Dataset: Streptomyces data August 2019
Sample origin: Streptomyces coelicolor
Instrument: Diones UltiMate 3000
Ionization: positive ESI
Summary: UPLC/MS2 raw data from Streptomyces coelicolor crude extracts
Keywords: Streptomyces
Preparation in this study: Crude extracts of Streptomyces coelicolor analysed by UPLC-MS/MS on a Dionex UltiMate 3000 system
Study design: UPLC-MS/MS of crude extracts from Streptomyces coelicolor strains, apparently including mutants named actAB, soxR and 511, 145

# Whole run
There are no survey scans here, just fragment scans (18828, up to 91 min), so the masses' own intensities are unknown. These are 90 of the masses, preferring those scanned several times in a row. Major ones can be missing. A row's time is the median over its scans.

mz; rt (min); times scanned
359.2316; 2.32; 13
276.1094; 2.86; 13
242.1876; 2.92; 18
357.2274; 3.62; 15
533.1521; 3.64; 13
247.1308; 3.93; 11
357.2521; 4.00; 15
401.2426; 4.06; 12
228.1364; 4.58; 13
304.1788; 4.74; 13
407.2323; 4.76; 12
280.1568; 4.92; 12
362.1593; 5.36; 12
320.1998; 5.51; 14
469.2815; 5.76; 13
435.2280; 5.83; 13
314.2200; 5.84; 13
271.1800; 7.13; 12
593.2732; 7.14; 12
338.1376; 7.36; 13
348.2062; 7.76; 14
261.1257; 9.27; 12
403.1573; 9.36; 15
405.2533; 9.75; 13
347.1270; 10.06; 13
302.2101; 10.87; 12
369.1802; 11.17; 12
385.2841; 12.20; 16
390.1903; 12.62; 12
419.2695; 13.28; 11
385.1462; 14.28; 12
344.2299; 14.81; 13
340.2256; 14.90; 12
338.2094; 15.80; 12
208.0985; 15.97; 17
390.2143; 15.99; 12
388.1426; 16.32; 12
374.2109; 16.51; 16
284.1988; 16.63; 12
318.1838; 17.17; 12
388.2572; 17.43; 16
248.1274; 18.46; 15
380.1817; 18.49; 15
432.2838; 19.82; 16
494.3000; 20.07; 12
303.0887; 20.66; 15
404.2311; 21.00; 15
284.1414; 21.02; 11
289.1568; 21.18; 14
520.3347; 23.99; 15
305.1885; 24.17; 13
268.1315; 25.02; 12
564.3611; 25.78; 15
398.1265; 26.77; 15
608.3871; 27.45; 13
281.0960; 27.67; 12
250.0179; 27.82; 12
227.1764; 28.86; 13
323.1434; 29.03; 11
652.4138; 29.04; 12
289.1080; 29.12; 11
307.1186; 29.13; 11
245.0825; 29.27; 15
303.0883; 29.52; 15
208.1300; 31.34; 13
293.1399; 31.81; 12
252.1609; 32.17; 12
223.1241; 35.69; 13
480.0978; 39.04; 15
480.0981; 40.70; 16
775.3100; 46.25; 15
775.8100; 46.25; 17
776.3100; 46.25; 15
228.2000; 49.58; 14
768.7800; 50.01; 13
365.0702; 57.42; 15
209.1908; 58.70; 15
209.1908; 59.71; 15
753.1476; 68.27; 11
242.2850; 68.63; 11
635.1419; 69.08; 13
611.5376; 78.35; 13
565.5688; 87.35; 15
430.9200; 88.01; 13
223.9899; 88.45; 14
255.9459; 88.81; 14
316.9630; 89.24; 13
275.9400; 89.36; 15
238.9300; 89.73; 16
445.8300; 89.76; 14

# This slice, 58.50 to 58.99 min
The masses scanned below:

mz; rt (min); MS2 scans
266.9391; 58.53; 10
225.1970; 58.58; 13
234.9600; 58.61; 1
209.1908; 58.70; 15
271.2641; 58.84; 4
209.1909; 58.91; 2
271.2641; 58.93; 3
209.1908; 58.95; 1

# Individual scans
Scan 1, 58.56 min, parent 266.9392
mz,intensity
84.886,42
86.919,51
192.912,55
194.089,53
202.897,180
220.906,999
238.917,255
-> Likely inorganic or metal-containing ion. (p = 0.80)

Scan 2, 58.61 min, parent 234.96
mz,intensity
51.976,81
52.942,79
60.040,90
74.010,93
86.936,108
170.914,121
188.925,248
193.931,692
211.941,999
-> Likely inorganic or metal-containing ion. (p = 0.80)

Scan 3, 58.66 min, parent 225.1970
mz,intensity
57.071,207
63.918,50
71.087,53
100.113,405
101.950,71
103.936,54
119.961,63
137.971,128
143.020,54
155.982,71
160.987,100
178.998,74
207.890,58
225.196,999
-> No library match. No formula scored well. Low-mass fragments fit 100.113 C6H14N+, 71.087 C5H11+, 57.071 C4H9+.

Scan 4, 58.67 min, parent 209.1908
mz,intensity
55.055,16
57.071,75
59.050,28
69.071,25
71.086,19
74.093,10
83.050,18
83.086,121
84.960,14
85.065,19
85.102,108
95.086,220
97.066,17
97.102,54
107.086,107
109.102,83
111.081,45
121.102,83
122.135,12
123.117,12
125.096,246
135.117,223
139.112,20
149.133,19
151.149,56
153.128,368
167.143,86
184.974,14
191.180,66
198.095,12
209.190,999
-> [M+H-H2O]+, C14H26O2, CC(C)CC(C)(O)C#CC(C)(O)CC(C)C, 2,4,7,9-Tetramethyl-5-decyne-4,7-diol [level 2]. Belongs to Organic oxygen compounds > Organooxygen compounds.
Fragment ions:
55.055 C4H7+ (loss of C10H18O)
57.071 C4H9+ (*CC(C)C)
59.050 C3H7O+ (loss of C11H18)
69.071 C5H9+ (loss of C9H16O)
71.086 C5H11+ (loss of C9H14O)
83.050 C5H7O+ (loss of C9H18)
83.086 C6H11+ (loss of C8H14O)
85.065 C5H9O+ (loss of C9H16)
85.102 C6H13+ (loss of C8H12O)
95.086 C7H11+ (loss of C7H14O)
97.066 C6H9O+ (loss of C8H16)
97.102 C7H13+ (loss of C7H12O)
107.086 C8H11+ (loss of C6H14O)
109.102 C8H13+ (loss of C6H12O)
111.081 C7H11O+ (loss of C7H14)
121.102 C9H13+ (loss of C5H12O)
123.117 C9H15+ (loss of C5H10O)
125.096 C8H13O+ (*C#CC(C)(O)CC(C)C)
135.117 C10H15+ (loss of C4H10O)
139.112 C9H15O+ (loss of C5H10)
149.133 C11H17+ (loss of C3H8O)
151.149 C11H19+ (loss of C3H6O)
153.128 C10H17O+ (loss of C4H8)
167.143 C11H19O+ (loss of C3H6)
191.180 C14H23+ (loss of H2O)
209.190 precursor

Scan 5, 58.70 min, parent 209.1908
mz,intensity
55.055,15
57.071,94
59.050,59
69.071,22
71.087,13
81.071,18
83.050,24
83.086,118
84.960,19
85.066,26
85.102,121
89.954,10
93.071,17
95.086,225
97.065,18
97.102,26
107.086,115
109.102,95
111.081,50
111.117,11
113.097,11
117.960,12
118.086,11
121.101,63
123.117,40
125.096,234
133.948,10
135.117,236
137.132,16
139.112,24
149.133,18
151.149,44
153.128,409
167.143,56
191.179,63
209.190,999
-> [M+H-H2O]+ of 2,4,7,9-Tetramethyl-5-decyne-4,7-diol (C14H26O2); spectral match. CC(C)CC(C)(O)C#CC(C)(O)CC(C)C. Compound class: Organic oxygen compounds > Organooxygen compounds.
Fragment ions:
55.055 C4H7+ (loss of C10H18O)
57.071 C4H9+ (*CC(C)C)
59.050 C3H7O+ (loss of C11H18)
69.071 C5H9+ (loss of C9H16O)
71.087 C5H11+ (loss of C9H14O)
81.071 C6H9+ (loss of C8H16O)
83.050 C5H7O+ (loss of C9H18)
83.086 C6H11+ (loss of C8H14O)
85.066 C5H9O+ (loss of C9H16)
85.102 C6H13+ (loss of C8H12O)
93.071 C7H9+ (loss of C7H16O)
95.086 C7H11+ (loss of C7H14O)
97.065 C6H9O+ (loss of C8H16)
97.102 C7H13+ (loss of C7H12O)
107.086 C8H11+ (loss of C6H14O)
109.102 C8H13+ (loss of C6H12O)
111.081 C7H11O+ (loss of C7H14)
111.117 C8H15+ (loss of C6H10O)
113.097 C7H13O+ (loss of C7H12)
121.101 C9H13+ (loss of C5H12O)
123.117 C9H15+ (loss of C5H10O)
125.096 C8H13O+ (*C#CC(C)(O)CC(C)C)
135.117 C10H15+ (loss of C4H10O)
139.112 C9H15O+ (loss of C5H10)
149.133 C11H17+ (loss of C3H8O)
151.149 C11H19+ (loss of C3H6O)
153.128 C10H17O+ (loss of C4H8)
167.143 C11H19O+ (loss of C3H6)
191.179 C14H23+ (loss of H2O)
209.190 precursor

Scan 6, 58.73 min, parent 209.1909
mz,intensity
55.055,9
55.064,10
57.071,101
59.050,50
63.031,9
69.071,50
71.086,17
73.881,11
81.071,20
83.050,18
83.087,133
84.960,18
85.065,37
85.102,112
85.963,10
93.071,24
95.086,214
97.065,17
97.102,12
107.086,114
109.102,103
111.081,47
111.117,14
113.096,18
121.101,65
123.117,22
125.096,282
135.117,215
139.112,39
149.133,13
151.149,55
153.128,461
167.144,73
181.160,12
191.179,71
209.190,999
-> [M+H-H2O]+, C14H26O2, CC(C)CC(C)(O)C#CC(C)(O)CC(C)C, 2,4,7,9-Tetramethyl-5-decyne-4,7-diol [level 2]. Class: Organooxygen compounds.
Fragment ions:
55.055 C4H7+ (loss of C10H18O)
57.071 C4H9+ (*CC(C)C)
59.050 C3H7O+ (loss of C11H18)
69.071 C5H9+ (loss of C9H16O)
71.086 C5H11+ (loss of C9H14O)
81.071 C6H9+ (loss of C8H16O)
83.050 C5H7O+ (loss of C9H18)
83.087 C6H11+ (loss of C8H14O)
85.065 C5H9O+ (loss of C9H16)
85.102 C6H13+ (loss of C8H12O)
93.071 C7H9+ (loss of C7H16O)
95.086 C7H11+ (loss of C7H14O)
97.065 C6H9O+ (loss of C8H16)
97.102 C7H13+ (loss of C7H12O)
107.086 C8H11+ (loss of C6H14O)
109.102 C8H13+ (loss of C6H12O)
111.081 C7H11O+ (loss of C7H14)
111.117 C8H15+ (loss of C6H10O)
113.096 C7H13O+ (loss of C7H12)
121.101 C9H13+ (loss of C5H12O)
123.117 C9H15+ (loss of C5H10O)
125.096 C8H13O+ (*C#CC(C)(O)CC(C)C)
135.117 C10H15+ (loss of C4H10O)
139.112 C9H15O+ (loss of C5H10)
149.133 C11H17+ (loss of C3H8O)
151.149 C11H19+ (loss of C3H6O)
153.128 C10H17O+ (loss of C4H8)
167.144 C11H19O+ (loss of C3H6)
191.179 C14H23+ (loss of H2O)
209.190 precursor

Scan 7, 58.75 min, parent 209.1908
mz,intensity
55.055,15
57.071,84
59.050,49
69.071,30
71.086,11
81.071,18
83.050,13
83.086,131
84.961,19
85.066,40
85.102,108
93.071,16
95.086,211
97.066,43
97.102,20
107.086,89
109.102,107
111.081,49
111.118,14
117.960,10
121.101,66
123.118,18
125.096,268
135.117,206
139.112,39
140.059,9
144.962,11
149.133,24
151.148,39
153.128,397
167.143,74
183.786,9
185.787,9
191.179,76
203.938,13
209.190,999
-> C14H26O2, seen as [M+H-H2O]+. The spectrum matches 2,4,7,9-Tetramethyl-5-decyne-4,7-diol, CC(C)CC(C)(O)C#CC(C)(O)CC(C)C (MSI level 2). Compound class: Organic oxygen compounds / Organooxygen compounds.
Fragment ions:
55.055 C4H7+ (loss of C10H18O)
57.071 C4H9+ (*CC(C)C)
59.050 C3H7O+ (loss of C11H18)
69.071 C5H9+ (loss of C9H16O)
71.086 C5H11+ (loss of C9H14O)
81.071 C6H9+ (loss of C8H16O)
83.050 C5H7O+ (loss of C9H18)
83.086 C6H11+ (loss of C8H14O)
85.066 C5H9O+ (loss of C9H16)
85.102 C6H13+ (loss of C8H12O)
93.071 C7H9+ (loss of C7H16O)
95.086 C7H11+ (loss of C7H14O)
97.066 C6H9O+ (loss of C8H16)
97.102 C7H13+ (loss of C7H12O)
107.086 C8H11+ (loss of C6H14O)
109.102 C8H13+ (loss of C6H12O)
111.081 C7H11O+ (loss of C7H14)
111.118 C8H15+ (loss of C6H10O)
121.101 C9H13+ (loss of C5H12O)
123.118 C9H15+ (loss of C5H10O)
125.096 C8H13O+ (*C#CC(C)(O)CC(C)C)
135.117 C10H15+ (loss of C4H10O)
139.112 C9H15O+ (loss of C5H10)
149.133 C11H17+ (loss of C3H8O)
151.148 C11H19+ (loss of C3H6O)
153.128 C10H17O+ (loss of C4H8)
167.143 C11H19O+ (loss of C3H6)
191.179 C14H23+ (loss of H2O)
209.190 precursor

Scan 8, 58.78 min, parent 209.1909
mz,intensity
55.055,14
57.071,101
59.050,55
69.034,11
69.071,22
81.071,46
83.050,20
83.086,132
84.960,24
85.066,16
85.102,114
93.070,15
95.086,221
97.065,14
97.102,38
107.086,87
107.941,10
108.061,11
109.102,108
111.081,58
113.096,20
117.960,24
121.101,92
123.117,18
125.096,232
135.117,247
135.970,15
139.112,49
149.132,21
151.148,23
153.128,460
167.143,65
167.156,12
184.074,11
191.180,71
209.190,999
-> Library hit: 2,4,7,9-Tetramethyl-5-decyne-4,7-diol; C14H26O2; [M+H-H2O]+; CC(C)CC(C)(O)C#CC(C)(O)CC(C)C. Belongs to Organic oxygen compounds > Organooxygen compounds.
Fragment ions:
55.055 C4H7+ (loss of C10H18O)
57.071 C4H9+ (*CC(C)C)
59.050 C3H7O+ (loss of C11H18)
69.034 C4H5O+ (loss of C10H20)
69.071 C5H9+ (loss of C9H16O)
81.071 C6H9+ (loss of C8H16O)
83.050 C5H7O+ (loss of C9H18)
83.086 C6H11+ (loss of C8H14O)
85.066 C5H9O+ (loss of C9H16)
85.102 C6H13+ (loss of C8H12O)
93.070 C7H9+ (loss of C7H16O)
95.086 C7H11+ (loss of C7H14O)
97.065 C6H9O+ (loss of C8H16)
97.102 C7H13+ (loss of C7H12O)
107.086 C8H11+ (loss of C6H14O)
109.102 C8H13+ (loss of C6H12O)
111.081 C7H11O+ (loss of C7H14)
113.096 C7H13O+ (loss of C7H12)
121.101 C9H13+ (loss of C5H12O)
123.117 C9H15+ (loss of C5H10O)
125.096 C8H13O+ (*C#CC(C)(O)CC(C)C)
135.117 C10H15+ (loss of C4H10O)
139.112 C9H15O+ (loss of C5H10)
149.132 C11H17+ (loss of C3H8O)
151.148 C11H19+ (loss of C3H6O)
153.128 C10H17O+ (loss of C4H8)
167.143 C11H19O+ (loss of C3H6)
191.180 C14H23+ (loss of H2O)
209.190 precursor

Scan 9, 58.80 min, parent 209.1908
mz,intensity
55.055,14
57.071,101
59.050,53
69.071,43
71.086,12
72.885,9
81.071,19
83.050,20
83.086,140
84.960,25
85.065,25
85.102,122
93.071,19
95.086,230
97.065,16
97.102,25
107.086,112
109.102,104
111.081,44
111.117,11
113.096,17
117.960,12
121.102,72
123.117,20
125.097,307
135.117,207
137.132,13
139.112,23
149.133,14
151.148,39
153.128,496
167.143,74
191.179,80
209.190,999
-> C14H26O2, seen as [M+H-H2O]+. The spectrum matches 2,4,7,9-Tetramethyl-5-decyne-4,7-diol, CC(C)CC(C)(O)C#CC(C)(O)CC(C)C (MSI level 2). Compound class: Organic oxygen compounds / Organooxygen compounds.
Fragment ions:
55.055 C4H7+ (loss of C10H18O)
57.071 C4H9+ (*CC(C)C)
59.050 C3H7O+ (loss of C11H18)
69.071 C5H9+ (loss of C9H16O)
71.086 C5H11+ (loss of C9H14O)
81.071 C6H9+ (loss of C8H16O)
83.050 C5H7O+ (loss of C9H18)
83.086 C6H11+ (loss of C8H14O)
85.065 C5H9O+ (loss of C9H16)
85.102 C6H13+ (loss of C8H12O)
93.071 C7H9+ (loss of C7H16O)
95.086 C7H11+ (loss of C7H14O)
97.065 C6H9O+ (loss of C8H16)
97.102 C7H13+ (loss of C7H12O)
107.086 C8H11+ (loss of C6H14O)
109.102 C8H13+ (loss of C6H12O)
111.081 C7H11O+ (loss of C7H14)
111.117 C8H15+ (loss of C6H10O)
113.096 C7H13O+ (loss of C7H12)
121.102 C9H13+ (loss of C5H12O)
123.117 C9H15+ (loss of C5H10O)
125.097 C8H13O+ (*C#CC(C)(O)CC(C)C)
135.117 C10H15+ (loss of C4H10O)
139.112 C9H15O+ (loss of C5H10)
149.133 C11H17+ (loss of C3H8O)
151.148 C11H19+ (loss of C3H6O)
153.128 C10H17O+ (loss of C4H8)
167.143 C11H19O+ (loss of C3H6)
191.179 C14H23+ (loss of H2O)
209.190 precursor

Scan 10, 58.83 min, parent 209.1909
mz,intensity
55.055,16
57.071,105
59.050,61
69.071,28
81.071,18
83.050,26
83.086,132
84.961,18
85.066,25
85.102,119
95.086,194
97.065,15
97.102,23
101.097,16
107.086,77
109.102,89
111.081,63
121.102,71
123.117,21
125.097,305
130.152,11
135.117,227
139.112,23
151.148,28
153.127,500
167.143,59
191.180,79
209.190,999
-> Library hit: 2,4,7,9-Tetramethyl-5-decyne-4,7-diol; C14H26O2; [M+H-H2O]+; CC(C)CC(C)(O)C#CC(C)(O)CC(C)C. Compound class: Organic oxygen compounds > Organooxygen compounds.
Fragment ions:
55.055 C4H7+ (loss of C10H18O)
57.071 C4H9+ (*CC(C)C)
59.050 C3H7O+ (loss of C11H18)
69.071 C5H9+ (loss of C9H16O)
81.071 C6H9+ (loss of C8H16O)
83.050 C5H7O+ (loss of C9H18)
83.086 C6H11+ (loss of C8H14O)
85.066 C5H9O+ (loss of C9H16)
85.102 C6H13+ (loss of C8H12O)
95.086 C7H11+ (loss of C7H14O)
97.065 C6H9O+ (loss of C8H16)
97.102 C7H13+ (loss of C7H12O)
101.097 C6H13O+ (*C(C)(O)CC(C)C)
107.086 C8H11+ (loss of C6H14O)
109.102 C8H13+ (loss of C6H12O)
111.081 C7H11O+ (loss of C7H14)
121.102 C9H13+ (loss of C5H12O)
123.117 C9H15+ (loss of C5H10O)
125.097 C8H13O+ (*C#CC(C)(O)CC(C)C)
135.117 C10H15+ (loss of C4H10O)
139.112 C9H15O+ (loss of C5H10)
151.148 C11H19+ (loss of C3H6O)
153.127 C10H17O+ (loss of C4H8)
167.143 C11H19O+ (loss of C3H6)
191.180 C14H23+ (loss of H2O)
209.190 precursor

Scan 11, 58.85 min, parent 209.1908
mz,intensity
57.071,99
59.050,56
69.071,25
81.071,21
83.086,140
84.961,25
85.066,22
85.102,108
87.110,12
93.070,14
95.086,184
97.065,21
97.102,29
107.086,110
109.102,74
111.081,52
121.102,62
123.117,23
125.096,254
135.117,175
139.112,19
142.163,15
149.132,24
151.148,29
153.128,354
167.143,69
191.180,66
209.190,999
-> C14H26O2, seen as [M+H-H2O]+. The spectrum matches 2,4,7,9-Tetramethyl-5-decyne-4,7-diol, C(C)(O)(C#CC(C)(O)CC(C)C)CC(C)C (MSI level 2). Compound class: Organooxygen compounds.
Fragment ions:
57.071 C4H9+ (*CC(C)C)
59.050 C3H7O+ (loss of C11H18)
69.071 C5H9+ (loss of C9H16O)
81.071 C6H9+ (loss of C8H16O)
83.086 C6H11+ (loss of C8H14O)
85.066 C5H9O+ (loss of C9H16)
85.102 C6H13+ (loss of C8H12O)
93.070 C7H9+ (loss of C7H16O)
95.086 C7H11+ (loss of C7H14O)
97.065 C6H9O+ (loss of C8H16)
97.102 C7H13+ (loss of C7H12O)
107.086 C8H11+ (loss of C6H14O)
109.102 C8H13+ (loss of C6H12O)
111.081 C7H11O+ (loss of C7H14)
121.102 C9H13+ (loss of C5H12O)
123.117 C9H15+ (loss of C5H10O)
125.096 C8H13O+ (*C#CC(C)(O)CC(C)C)
135.117 C10H15+ (loss of C4H10O)
139.112 C9H15O+ (loss of C5H10)
149.132 C11H17+ (loss of C3H8O)
151.148 C11H19+ (loss of C3H6O)
153.128 C10H17O+ (loss of C4H8)
167.143 C11H19O+ (loss of C3H6)
191.180 C14H23+ (loss of H2O)
209.190 precursor

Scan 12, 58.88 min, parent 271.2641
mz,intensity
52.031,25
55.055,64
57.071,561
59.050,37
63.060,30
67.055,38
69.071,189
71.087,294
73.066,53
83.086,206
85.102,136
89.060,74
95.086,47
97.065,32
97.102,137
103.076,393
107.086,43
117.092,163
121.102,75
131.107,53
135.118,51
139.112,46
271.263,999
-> Ion C17H35O2+; neutral C17H34O2, RDBE 1; structure open.
Fragment ions:
55.055 C4H7+
57.071 C4H9+
59.050 C3H7O+
67.055 C5H7+
69.071 C5H9+
71.087 C5H11+
73.066 C4H9O+ (loss of C13H26O)
83.086 C6H11+ (loss of C11H24O2)
85.102 C6H13+ (loss of C11H22O2)
95.086 C7H11+
97.065 C6H9O+
97.102 C7H13+ (loss of C10H22O2)
103.076 C5H11O2+ (loss of C12H24)
107.086 C8H11+
117.092 C6H13O2+ (loss of C11H22)
121.102 C9H13+
131.107 C7H15O2+ (loss of C10H20)
135.118 C10H15+
139.112 C9H15O+
271.263 precursor

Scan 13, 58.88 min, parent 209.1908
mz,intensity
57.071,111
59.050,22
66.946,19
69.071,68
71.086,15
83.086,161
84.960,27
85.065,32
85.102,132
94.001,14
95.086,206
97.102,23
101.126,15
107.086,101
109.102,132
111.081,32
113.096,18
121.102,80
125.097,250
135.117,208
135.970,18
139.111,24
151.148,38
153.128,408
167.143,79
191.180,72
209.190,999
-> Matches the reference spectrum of 2,4,7,9-Tetramethyl-5-decyne-4,7-diol. Formula C14H26O2, ion [M+H-H2O]+, structure C(#CC(C)(O)CC(C)C)C(C)(O)CC(C)C. Belongs to Organic oxygen compounds / Organooxygen compounds.
Fragment ions:
83.086 C6H11+ (loss of C8H14O)
85.102 C6H13+ (loss of C8H12O)
95.086 C7H11+ (loss of C7H14O)
107.086 C8H11+ (loss of C6H14O)
109.102 C8H13+ (loss of C6H12O)
111.081 C7H11O+ (loss of C7H14)
121.102 C9H13+ (loss of C5H12O)
125.097 C8H13O+ (*C#CC(C)(O)CC(C)C)
135.117 C10H15+ (loss of C4H10O)
139.111 C9H15O+ (loss of C5H10)
153.128 C10H17O+ (loss of C4H8)
167.143 C11H19O+ (loss of C3H6)
191.180 C14H23+ (loss of H2O)
209.190 precursor

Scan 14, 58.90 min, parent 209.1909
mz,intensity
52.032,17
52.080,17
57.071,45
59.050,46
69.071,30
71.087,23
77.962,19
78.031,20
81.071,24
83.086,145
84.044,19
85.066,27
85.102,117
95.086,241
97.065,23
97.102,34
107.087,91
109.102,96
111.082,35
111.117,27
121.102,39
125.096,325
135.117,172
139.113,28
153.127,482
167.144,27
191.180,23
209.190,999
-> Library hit: 2,4,7,9-Tetramethyl-5-decyne-4,7-diol; C14H26O2; [M+H-H2O]+; CC(O)(C#CC(C)(O)CC(C)C)CC(C)C. Class: Organic oxygen compounds > Organooxygen compounds.
Fragment ions:
83.086 C6H11+ (loss of C8H14O)
85.102 C6H13+ (loss of C8H12O)
95.086 C7H11+ (loss of C7H14O)
107.087 C8H11+ (loss of C6H14O)
109.102 C8H13+ (loss of C6H12O)
111.082 C7H11O+ (loss of C7H14)
121.102 C9H13+ (loss of C5H12O)
125.096 C8H13O+ (*C#CC(C)(O)CC(C)C)
135.117 C10H15+ (loss of C4H10O)
139.113 C9H15O+ (loss of C5H10)
153.127 C10H17O+ (loss of C4H8)
167.144 C11H19O+ (loss of C3H6)
191.180 C14H23+ (loss of H2O)
209.190 precursor

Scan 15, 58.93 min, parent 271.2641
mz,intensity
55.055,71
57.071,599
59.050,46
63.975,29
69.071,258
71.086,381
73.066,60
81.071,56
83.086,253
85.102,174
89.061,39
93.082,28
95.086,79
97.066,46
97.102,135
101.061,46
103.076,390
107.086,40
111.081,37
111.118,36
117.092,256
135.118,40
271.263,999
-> Level 4: C17H34O2 | [M+H]+.
Fragment ions:
55.055 C4H7+
57.071 C4H9+
59.050 C3H7O+
69.071 C5H9+
71.086 C5H11+
73.066 C4H9O+ (loss of C13H26O)
81.071 C6H9+
83.086 C6H11+ (loss of C11H24O2)
85.102 C6H13+ (loss of C11H22O2)
95.086 C7H11+
97.066 C6H9O+
97.102 C7H13+ (loss of C10H22O2)
101.061 C5H9O2+ (loss of C12H26)
103.076 C5H11O2+ (loss of C12H24)
107.086 C8H11+
111.081 C7H11O+
111.118 C8H15+ (loss of C9H20O2)
117.092 C6H13O2+ (loss of C11H22)
135.118 C10H15+
271.263 precursor

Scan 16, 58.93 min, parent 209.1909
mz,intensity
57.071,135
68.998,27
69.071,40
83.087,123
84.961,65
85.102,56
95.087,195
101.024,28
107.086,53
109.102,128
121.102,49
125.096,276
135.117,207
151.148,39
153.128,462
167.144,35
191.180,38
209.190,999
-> Putatively 2,4,7,9-Tetramethyl-5-decyne-4,7-diol (C14H26O2, [M+H-H2O]+): CC(C)CC(C)(O)C#CC(C)(O)CC(C)C. (Organic oxygen compounds / Organooxygen compounds).
Fragment ions:
83.087 C6H11+ (loss of C8H14O)
85.102 C6H13+ (loss of C8H12O)
95.087 C7H11+ (loss of C7H14O)
107.086 C8H11+ (loss of C6H14O)
109.102 C8H13+ (loss of C6H12O)
121.102 C9H13+ (loss of C5H12O)
125.096 C8H13O+ (*C#CC(C)(O)CC(C)C)
135.117 C10H15+ (loss of C4H10O)
153.128 C10H17O+ (loss of C4H8)
167.144 C11H19O+ (loss of C3H6)
191.180 C14H23+ (loss of H2O)
209.190 precursor

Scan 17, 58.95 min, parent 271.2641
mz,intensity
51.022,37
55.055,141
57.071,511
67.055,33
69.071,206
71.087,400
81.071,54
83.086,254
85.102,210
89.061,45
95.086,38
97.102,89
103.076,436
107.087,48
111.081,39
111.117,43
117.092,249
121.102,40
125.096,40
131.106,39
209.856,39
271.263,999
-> Ion C17H35O2+; neutral C17H34O2, RDBE 1; structure open.
Fragment ions:
51.022 C4H3+
55.055 C4H7+
57.071 C4H9+
67.055 C5H7+
69.071 C5H9+
71.087 C5H11+
81.071 C6H9+
83.086 C6H11+ (loss of C11H24O2)
85.102 C6H13+ (loss of C11H22O2)
95.086 C7H11+
97.102 C7H13+ (loss of C10H22O2)
103.076 C5H11O2+ (loss of C12H24)
107.087 C8H11+
111.081 C7H11O+
111.117 C8H15+ (loss of C9H20O2)
117.092 C6H13O2+ (loss of C11H22)
121.102 C9H13+
125.096 C8H13O+
131.106 C7H15O2+ (loss of C10H20)
271.263 precursor

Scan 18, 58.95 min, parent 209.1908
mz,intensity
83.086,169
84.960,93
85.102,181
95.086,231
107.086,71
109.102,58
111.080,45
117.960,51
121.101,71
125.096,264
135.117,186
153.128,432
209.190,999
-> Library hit: 2,4,7,9-Tetramethyl-5-decyne-4,7-diol; C14H26O2; [M+H-H2O]+; CC(C)CC(C)(O)C#CC(C)(O)CC(C)C. Belongs to Organic oxygen compounds / Organooxygen compounds.
Fragment ions:
83.086 C6H11+ (loss of C8H14O)
85.102 C6H13+ (loss of C8H12O)
95.086 C7H11+ (loss of C7H14O)
107.086 C8H11+ (loss of C6H14O)
109.102 C8H13+ (loss of C6H12O)
111.080 C7H11O+ (loss of C7H14)
121.101 C9H13+ (loss of C5H12O)
125.096 C8H13O+ (*C#CC(C)(O)CC(C)C)
135.117 C10H15+ (loss of C4H10O)
153.128 C10H17O+ (loss of C4H8)
209.190 precursor

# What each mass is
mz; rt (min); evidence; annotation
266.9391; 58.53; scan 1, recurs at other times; probably an inorganic or metal-containing ion (perhaps background, or a peak's tail)
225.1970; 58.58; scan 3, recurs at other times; no label (perhaps background, or a peak's tail)
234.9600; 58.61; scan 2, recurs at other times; probably an inorganic or metal-containing ion (perhaps background, or a peak's tail)
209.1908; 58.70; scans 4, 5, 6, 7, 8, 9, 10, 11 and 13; putatively 2,4,7,9-Tetramethyl-5-decyne-4,7-diol, C14H26O2 [M+H-H2O]+, usually a lab contaminant
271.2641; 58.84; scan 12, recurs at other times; C17H35O2+ (perhaps background, or a peak's tail)
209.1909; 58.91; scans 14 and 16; putatively 2,4,7,9-Tetramethyl-5-decyne-4,7-diol, C14H26O2 [M+H-H2O]+, usually a lab contaminant
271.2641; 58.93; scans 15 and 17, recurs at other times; probably C17H34O2 [M+H]+ (perhaps background, or a peak's tail)
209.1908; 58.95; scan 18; putatively 2,4,7,9-Tetramethyl-5-decyne-4,7-diol, C14H26O2 [M+H-H2O]+, usually a lab contaminant